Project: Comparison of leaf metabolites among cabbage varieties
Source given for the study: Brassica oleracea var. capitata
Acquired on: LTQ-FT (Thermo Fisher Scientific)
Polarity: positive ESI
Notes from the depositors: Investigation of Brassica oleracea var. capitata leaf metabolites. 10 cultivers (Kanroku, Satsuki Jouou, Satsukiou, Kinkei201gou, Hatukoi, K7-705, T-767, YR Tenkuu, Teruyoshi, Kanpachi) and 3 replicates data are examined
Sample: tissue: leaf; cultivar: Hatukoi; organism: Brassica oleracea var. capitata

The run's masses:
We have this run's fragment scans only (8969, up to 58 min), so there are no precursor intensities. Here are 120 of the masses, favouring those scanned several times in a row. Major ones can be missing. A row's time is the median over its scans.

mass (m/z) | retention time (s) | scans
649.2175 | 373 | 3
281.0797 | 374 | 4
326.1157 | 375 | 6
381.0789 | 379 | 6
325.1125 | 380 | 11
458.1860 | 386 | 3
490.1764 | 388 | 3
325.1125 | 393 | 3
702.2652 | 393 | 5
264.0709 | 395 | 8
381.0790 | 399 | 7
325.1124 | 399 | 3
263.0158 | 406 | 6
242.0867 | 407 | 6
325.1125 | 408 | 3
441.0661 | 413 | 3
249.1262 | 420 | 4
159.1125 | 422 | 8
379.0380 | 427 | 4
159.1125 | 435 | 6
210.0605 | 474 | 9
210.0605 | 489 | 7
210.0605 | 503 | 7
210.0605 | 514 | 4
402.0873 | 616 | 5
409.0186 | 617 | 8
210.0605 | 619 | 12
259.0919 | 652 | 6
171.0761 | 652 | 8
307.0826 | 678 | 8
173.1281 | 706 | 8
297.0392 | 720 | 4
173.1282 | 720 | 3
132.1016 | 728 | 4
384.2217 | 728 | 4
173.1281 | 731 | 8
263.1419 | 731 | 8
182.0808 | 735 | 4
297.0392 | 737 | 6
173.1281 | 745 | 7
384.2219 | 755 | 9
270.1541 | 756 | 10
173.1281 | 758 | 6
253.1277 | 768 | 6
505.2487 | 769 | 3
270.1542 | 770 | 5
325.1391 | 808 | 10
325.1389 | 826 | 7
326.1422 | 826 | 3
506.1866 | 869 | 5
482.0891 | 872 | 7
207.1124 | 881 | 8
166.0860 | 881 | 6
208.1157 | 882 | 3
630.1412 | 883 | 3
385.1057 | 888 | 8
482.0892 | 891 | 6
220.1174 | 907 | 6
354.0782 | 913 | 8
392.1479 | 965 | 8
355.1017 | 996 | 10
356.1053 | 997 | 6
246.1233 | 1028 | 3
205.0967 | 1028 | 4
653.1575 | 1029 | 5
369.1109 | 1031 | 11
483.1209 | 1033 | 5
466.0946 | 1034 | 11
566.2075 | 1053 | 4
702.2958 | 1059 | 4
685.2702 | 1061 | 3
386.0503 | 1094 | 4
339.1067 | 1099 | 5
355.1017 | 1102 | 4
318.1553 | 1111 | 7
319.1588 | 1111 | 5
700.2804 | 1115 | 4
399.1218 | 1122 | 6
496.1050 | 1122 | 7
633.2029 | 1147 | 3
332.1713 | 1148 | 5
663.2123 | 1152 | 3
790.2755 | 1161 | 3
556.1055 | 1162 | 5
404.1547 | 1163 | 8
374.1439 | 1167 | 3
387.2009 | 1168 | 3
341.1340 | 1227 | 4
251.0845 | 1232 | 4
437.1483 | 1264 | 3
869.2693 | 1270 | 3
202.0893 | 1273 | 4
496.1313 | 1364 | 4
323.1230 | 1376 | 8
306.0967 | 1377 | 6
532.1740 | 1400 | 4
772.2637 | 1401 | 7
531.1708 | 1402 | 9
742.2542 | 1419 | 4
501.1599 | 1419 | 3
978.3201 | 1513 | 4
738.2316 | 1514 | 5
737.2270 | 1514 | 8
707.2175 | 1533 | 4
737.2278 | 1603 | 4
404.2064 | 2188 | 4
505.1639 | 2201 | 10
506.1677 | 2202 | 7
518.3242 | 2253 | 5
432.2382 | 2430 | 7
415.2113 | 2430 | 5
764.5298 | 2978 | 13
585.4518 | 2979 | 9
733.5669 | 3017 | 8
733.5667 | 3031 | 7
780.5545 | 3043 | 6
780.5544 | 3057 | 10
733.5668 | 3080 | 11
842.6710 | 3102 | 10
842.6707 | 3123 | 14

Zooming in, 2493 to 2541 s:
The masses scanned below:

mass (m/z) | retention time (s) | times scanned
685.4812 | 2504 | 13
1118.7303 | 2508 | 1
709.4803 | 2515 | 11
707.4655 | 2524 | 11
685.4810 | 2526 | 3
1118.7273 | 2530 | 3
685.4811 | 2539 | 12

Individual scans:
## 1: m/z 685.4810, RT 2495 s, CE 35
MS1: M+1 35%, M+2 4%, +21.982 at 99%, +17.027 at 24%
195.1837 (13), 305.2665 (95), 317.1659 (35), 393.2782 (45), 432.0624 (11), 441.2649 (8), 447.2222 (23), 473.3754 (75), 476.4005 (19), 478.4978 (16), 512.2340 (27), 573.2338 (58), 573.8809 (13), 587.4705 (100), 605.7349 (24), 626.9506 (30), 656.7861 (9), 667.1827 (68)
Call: A weak lead: PA 35:3, C38H69O8P, [M+H]+. This scan alone may not settle the call. (p = 0.69).
Annotated peaks: 587.4705 = C37H63O5+; 473.3754 = C27H54O4P+; 441.2649 = C20H42O8P+; 393.2782 = C20H42O5P+; 305.2665 = C17H37O4+

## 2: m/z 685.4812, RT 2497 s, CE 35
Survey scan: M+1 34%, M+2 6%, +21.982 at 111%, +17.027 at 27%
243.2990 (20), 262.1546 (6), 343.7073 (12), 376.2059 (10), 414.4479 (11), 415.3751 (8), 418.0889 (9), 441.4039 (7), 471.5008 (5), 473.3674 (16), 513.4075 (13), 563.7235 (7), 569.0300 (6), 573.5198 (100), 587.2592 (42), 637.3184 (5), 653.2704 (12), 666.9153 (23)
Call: Ion formula probably C38H70O8P+. This scan alone may not settle the call. Some main peaks are unassigned, so the spectrum may be mixed.

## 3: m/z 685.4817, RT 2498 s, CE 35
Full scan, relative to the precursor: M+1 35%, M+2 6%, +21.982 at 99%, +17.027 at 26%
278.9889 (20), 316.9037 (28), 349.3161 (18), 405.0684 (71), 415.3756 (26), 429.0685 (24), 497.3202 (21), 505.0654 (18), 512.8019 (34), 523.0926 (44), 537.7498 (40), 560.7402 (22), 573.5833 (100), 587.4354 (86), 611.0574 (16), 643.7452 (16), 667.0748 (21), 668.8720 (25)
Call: Ion formula probably C38H70O8P+. This scan alone may not settle the call. Some main peaks are unassigned, so the spectrum may be mixed.

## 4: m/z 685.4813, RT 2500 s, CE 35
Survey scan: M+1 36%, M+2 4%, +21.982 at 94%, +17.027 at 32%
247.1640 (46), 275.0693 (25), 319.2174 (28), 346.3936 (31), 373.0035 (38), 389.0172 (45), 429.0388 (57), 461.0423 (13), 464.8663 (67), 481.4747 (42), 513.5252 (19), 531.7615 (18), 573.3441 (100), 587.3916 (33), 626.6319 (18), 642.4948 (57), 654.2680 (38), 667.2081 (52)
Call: Ion formula probably C38H70O8P+. This scan alone may not settle the call. Some main peaks are unassigned, so the spectrum may be mixed.

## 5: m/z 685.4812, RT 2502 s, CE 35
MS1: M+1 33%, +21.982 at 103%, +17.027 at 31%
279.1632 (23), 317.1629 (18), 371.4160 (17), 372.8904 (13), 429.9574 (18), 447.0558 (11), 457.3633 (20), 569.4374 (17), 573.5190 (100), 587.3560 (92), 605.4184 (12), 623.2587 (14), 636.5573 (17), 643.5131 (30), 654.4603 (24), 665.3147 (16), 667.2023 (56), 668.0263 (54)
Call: Ion formula probably C38H70O8P+. This scan alone may not settle the call. Some main peaks are unassigned, so the spectrum may be mixed.

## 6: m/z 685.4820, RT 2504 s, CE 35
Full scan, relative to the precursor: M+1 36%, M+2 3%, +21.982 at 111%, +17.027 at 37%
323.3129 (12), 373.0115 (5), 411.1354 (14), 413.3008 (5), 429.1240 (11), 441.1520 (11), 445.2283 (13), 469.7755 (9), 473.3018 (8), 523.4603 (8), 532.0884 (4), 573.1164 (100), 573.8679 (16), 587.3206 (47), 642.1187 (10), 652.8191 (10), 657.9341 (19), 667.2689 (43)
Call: Ion formula probably C38H70O8P+. This scan alone may not settle the call. Some main peaks are unassigned, so the spectrum may be mixed.

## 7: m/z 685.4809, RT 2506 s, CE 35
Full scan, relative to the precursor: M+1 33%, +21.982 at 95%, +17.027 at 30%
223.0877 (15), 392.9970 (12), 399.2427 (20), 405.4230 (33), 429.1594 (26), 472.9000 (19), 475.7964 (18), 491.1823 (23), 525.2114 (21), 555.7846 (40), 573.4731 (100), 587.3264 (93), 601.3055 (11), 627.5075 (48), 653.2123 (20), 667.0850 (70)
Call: Ion formula probably C38H70O8P+. This scan alone may not settle the call. Some main peaks are unassigned, so the spectrum may be mixed.

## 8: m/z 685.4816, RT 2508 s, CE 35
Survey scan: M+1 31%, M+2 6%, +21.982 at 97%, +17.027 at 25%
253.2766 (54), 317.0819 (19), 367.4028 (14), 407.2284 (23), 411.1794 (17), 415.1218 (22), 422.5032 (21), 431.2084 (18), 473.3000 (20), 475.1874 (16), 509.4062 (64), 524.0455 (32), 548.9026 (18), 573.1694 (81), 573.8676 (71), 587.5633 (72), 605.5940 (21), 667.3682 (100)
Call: Ion formula probably C38H70O8P+. This scan alone may not settle the call. Some main peaks are unassigned, so the spectrum may be mixed.

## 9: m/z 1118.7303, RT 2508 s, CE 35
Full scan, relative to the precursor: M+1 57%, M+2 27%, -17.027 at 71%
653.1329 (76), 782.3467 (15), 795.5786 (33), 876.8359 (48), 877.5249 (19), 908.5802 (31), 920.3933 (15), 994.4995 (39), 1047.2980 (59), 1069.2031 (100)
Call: Ion formula probably C60H96N9O11+. Another ion of the same compound would help confirm this. Some main peaks are unassigned, so the spectrum may be mixed.

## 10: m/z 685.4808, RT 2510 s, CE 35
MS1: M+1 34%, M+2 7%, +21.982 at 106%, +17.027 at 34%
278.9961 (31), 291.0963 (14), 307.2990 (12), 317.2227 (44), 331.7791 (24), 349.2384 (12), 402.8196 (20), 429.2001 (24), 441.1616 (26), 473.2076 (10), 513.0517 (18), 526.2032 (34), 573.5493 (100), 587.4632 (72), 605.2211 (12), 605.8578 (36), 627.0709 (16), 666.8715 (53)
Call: Ion formula probably C38H70O8P+. This scan alone may not settle the call. Some main peaks are unassigned, so the spectrum may be mixed.

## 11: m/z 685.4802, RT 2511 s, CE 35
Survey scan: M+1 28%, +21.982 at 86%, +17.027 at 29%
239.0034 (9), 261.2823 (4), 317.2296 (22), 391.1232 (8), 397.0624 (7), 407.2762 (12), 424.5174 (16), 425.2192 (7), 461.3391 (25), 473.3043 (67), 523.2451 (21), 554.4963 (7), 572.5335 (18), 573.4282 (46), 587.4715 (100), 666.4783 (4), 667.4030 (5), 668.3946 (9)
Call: A weak lead: PA 35:3, C38H69O8P, [M+H]+. This scan alone may not settle the call. (p = 0.69).
Annotated peaks: 587.4715 = C37H63O5+; 573.4282 = C32H62O6P+; 473.3043 = C25H46O6P+; 461.3391 = C25H50O5P+; 407.2762 = C24H39O5+; 317.2296 = C17H33O5+

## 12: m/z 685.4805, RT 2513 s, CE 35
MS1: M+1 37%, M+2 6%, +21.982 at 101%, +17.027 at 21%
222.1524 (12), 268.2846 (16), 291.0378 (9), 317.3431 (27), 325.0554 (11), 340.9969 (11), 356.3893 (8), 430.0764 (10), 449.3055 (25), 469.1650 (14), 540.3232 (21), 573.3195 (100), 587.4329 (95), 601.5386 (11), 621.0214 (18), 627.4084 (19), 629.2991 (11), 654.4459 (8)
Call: Ion formula probably C38H70O8P+. This scan alone may not settle the call. Some main peaks are unassigned, so the spectrum may be mixed.

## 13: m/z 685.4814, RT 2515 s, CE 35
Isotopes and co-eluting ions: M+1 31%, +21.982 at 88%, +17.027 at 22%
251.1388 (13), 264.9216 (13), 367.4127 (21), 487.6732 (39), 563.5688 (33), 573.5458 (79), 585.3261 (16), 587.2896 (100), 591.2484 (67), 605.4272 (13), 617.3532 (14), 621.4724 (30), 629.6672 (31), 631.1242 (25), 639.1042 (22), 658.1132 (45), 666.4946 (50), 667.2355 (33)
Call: Ion formula probably C38H70O8P+. This scan alone may not settle the call. Some main peaks are unassigned, so the spectrum may be mixed.

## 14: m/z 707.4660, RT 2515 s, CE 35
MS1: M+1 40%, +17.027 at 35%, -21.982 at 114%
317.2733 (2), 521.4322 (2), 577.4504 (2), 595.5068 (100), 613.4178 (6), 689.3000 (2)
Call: Ion formula probably C38H69NaO8P+. Another ion of the same compound would help confirm this. Some main peaks are unassigned, so the spectrum may be mixed.

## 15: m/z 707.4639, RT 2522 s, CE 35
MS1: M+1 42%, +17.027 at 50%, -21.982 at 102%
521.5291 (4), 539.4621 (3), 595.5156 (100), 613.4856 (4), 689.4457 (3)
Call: Ion formula probably C38H69NaO8P+. Another ion of the same compound would help confirm this. Some main peaks are unassigned, so the spectrum may be mixed.

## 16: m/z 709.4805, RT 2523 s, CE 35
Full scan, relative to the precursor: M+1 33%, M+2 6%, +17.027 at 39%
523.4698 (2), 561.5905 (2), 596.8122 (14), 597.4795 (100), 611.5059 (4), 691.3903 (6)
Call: Ion formula probably C40H70O8P+. (p = 0.52).
Possible structures for C40H69O8P [M+H]+ (probability): 16% CCC=CCC=CCC=CCC=CCCCCCCCCC(=O)OC(COC(=O)CCCCCCCC=CCCCC)COP(=O)(O)OC; 7% CCC=CCC=CCC=CCCCCCCCCCC(=O)OC(COC(=O)CCCCCCCC=CCC=CCCC)COP(=O)(O)OC; 6% CCC=CCC=CCC=CCCCCCCCC(=O)OC(COC(=O)CCCCCCCC=CCC=CCCCCC)COP(=O)(O)OC; 6% CCC=CCC=CCC=CCCCCCC(=O)OC(COC(=O)CCCCCCCCCC=CCC=CCCCCC)COP(=O)(O)OC; 5% CCC=CCC=CCC=CCC=CCCCCCCC(=O)OC(COC(=O)CCCCCCCC=CCCCCCC)COP(=O)(O)OC; 60% other

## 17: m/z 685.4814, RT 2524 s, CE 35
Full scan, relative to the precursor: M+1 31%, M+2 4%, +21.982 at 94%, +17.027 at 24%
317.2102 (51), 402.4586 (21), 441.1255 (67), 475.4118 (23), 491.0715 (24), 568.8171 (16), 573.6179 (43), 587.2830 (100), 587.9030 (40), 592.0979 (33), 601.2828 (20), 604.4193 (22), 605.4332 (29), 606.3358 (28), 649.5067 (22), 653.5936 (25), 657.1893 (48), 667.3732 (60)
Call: Ion formula probably C38H70O8P+. This scan alone may not settle the call. Some main peaks are unassigned, so the spectrum may be mixed.

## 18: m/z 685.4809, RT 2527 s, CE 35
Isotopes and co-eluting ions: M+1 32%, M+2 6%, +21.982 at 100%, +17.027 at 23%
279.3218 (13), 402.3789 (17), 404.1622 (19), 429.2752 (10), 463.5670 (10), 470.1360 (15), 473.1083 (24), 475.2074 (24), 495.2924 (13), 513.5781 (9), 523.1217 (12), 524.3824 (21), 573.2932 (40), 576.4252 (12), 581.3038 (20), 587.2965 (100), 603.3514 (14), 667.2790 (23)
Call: Ion formula probably C38H70O8P+. This scan alone may not settle the call. Some main peaks are unassigned, so the spectrum may be mixed.

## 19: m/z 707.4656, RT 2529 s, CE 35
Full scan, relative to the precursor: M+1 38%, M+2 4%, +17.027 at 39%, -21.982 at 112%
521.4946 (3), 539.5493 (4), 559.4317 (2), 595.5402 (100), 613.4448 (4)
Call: Ion formula probably C38H69NaO8P+. Another ion of the same compound would help confirm this. Some main peaks are unassigned, so the spectrum may be mixed.

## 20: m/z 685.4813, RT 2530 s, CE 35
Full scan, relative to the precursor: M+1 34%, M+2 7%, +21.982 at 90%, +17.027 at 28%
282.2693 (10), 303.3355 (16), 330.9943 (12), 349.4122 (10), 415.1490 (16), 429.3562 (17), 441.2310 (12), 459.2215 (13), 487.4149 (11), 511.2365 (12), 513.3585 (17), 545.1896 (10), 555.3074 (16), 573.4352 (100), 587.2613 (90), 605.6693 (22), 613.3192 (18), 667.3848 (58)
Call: Ion formula probably C38H70O8P+. This scan alone may not settle the call. Some main peaks are unassigned, so the spectrum may be mixed.

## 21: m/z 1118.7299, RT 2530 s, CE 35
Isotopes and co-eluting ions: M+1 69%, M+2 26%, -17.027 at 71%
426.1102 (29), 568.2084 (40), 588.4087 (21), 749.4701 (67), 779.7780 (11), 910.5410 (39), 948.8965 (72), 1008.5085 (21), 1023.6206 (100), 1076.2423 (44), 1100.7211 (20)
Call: Ion formula probably C60H96N9O11+. Another ion of the same compound would help confirm this. (p = 0.56).
Annotated peaks: 1100.7211 = C60H94N9O10+ (H2O lost); 1023.6206 = C57H83N8O9+

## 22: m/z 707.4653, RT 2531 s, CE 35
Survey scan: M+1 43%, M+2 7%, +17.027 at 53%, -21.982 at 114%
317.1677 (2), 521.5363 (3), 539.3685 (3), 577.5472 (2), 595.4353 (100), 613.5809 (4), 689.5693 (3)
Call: A weak lead: PA 35:3, C38H69O8P, [M+Na]+. Another ion of the same compound would help confirm this. (p = 0.68)

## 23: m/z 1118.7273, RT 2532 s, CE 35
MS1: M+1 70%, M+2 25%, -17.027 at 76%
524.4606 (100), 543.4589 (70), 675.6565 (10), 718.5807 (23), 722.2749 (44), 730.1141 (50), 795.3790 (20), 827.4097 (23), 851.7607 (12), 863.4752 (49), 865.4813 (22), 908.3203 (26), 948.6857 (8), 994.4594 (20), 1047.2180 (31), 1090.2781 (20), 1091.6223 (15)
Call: Ion formula probably C60H96N9O11+. Another ion of the same compound would help confirm this. Some main peaks are unassigned, so the spectrum may be mixed.

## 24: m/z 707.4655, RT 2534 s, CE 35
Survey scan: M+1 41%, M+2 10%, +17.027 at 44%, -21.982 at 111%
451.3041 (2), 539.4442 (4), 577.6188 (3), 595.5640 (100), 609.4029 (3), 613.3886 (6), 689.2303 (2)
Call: Ion formula probably C38H69NaO8P+. Another ion of the same compound would help confirm this. Some main peaks are unassigned, so the spectrum may be mixed.

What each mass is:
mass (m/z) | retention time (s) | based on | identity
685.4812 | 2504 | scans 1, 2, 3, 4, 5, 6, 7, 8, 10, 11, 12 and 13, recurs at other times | tentatively PA 35:3, C38H69O8P [M+H]+ (perhaps background, or a peak's tail)
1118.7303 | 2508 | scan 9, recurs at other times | tentatively C60H96N9O11+ (the spectrum may be mixed) (perhaps background, or a peak's tail)
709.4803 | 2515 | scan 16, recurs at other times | tentatively C40H70O8P+ (perhaps background, or a peak's tail)
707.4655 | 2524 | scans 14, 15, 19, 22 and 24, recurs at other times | tentatively PA 35:3, C38H69O8P [M+Na]+ (perhaps background, or a peak's tail)
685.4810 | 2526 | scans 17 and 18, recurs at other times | tentatively C38H70O8P+ (the spectrum may be mixed) (perhaps background, or a peak's tail)
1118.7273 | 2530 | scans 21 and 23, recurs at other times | tentatively C60H96N9O11+ (perhaps background, or a peak's tail)
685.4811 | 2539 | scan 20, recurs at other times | tentatively C38H70O8P+ (the spectrum may be mixed) (perhaps background, or a peak's tail)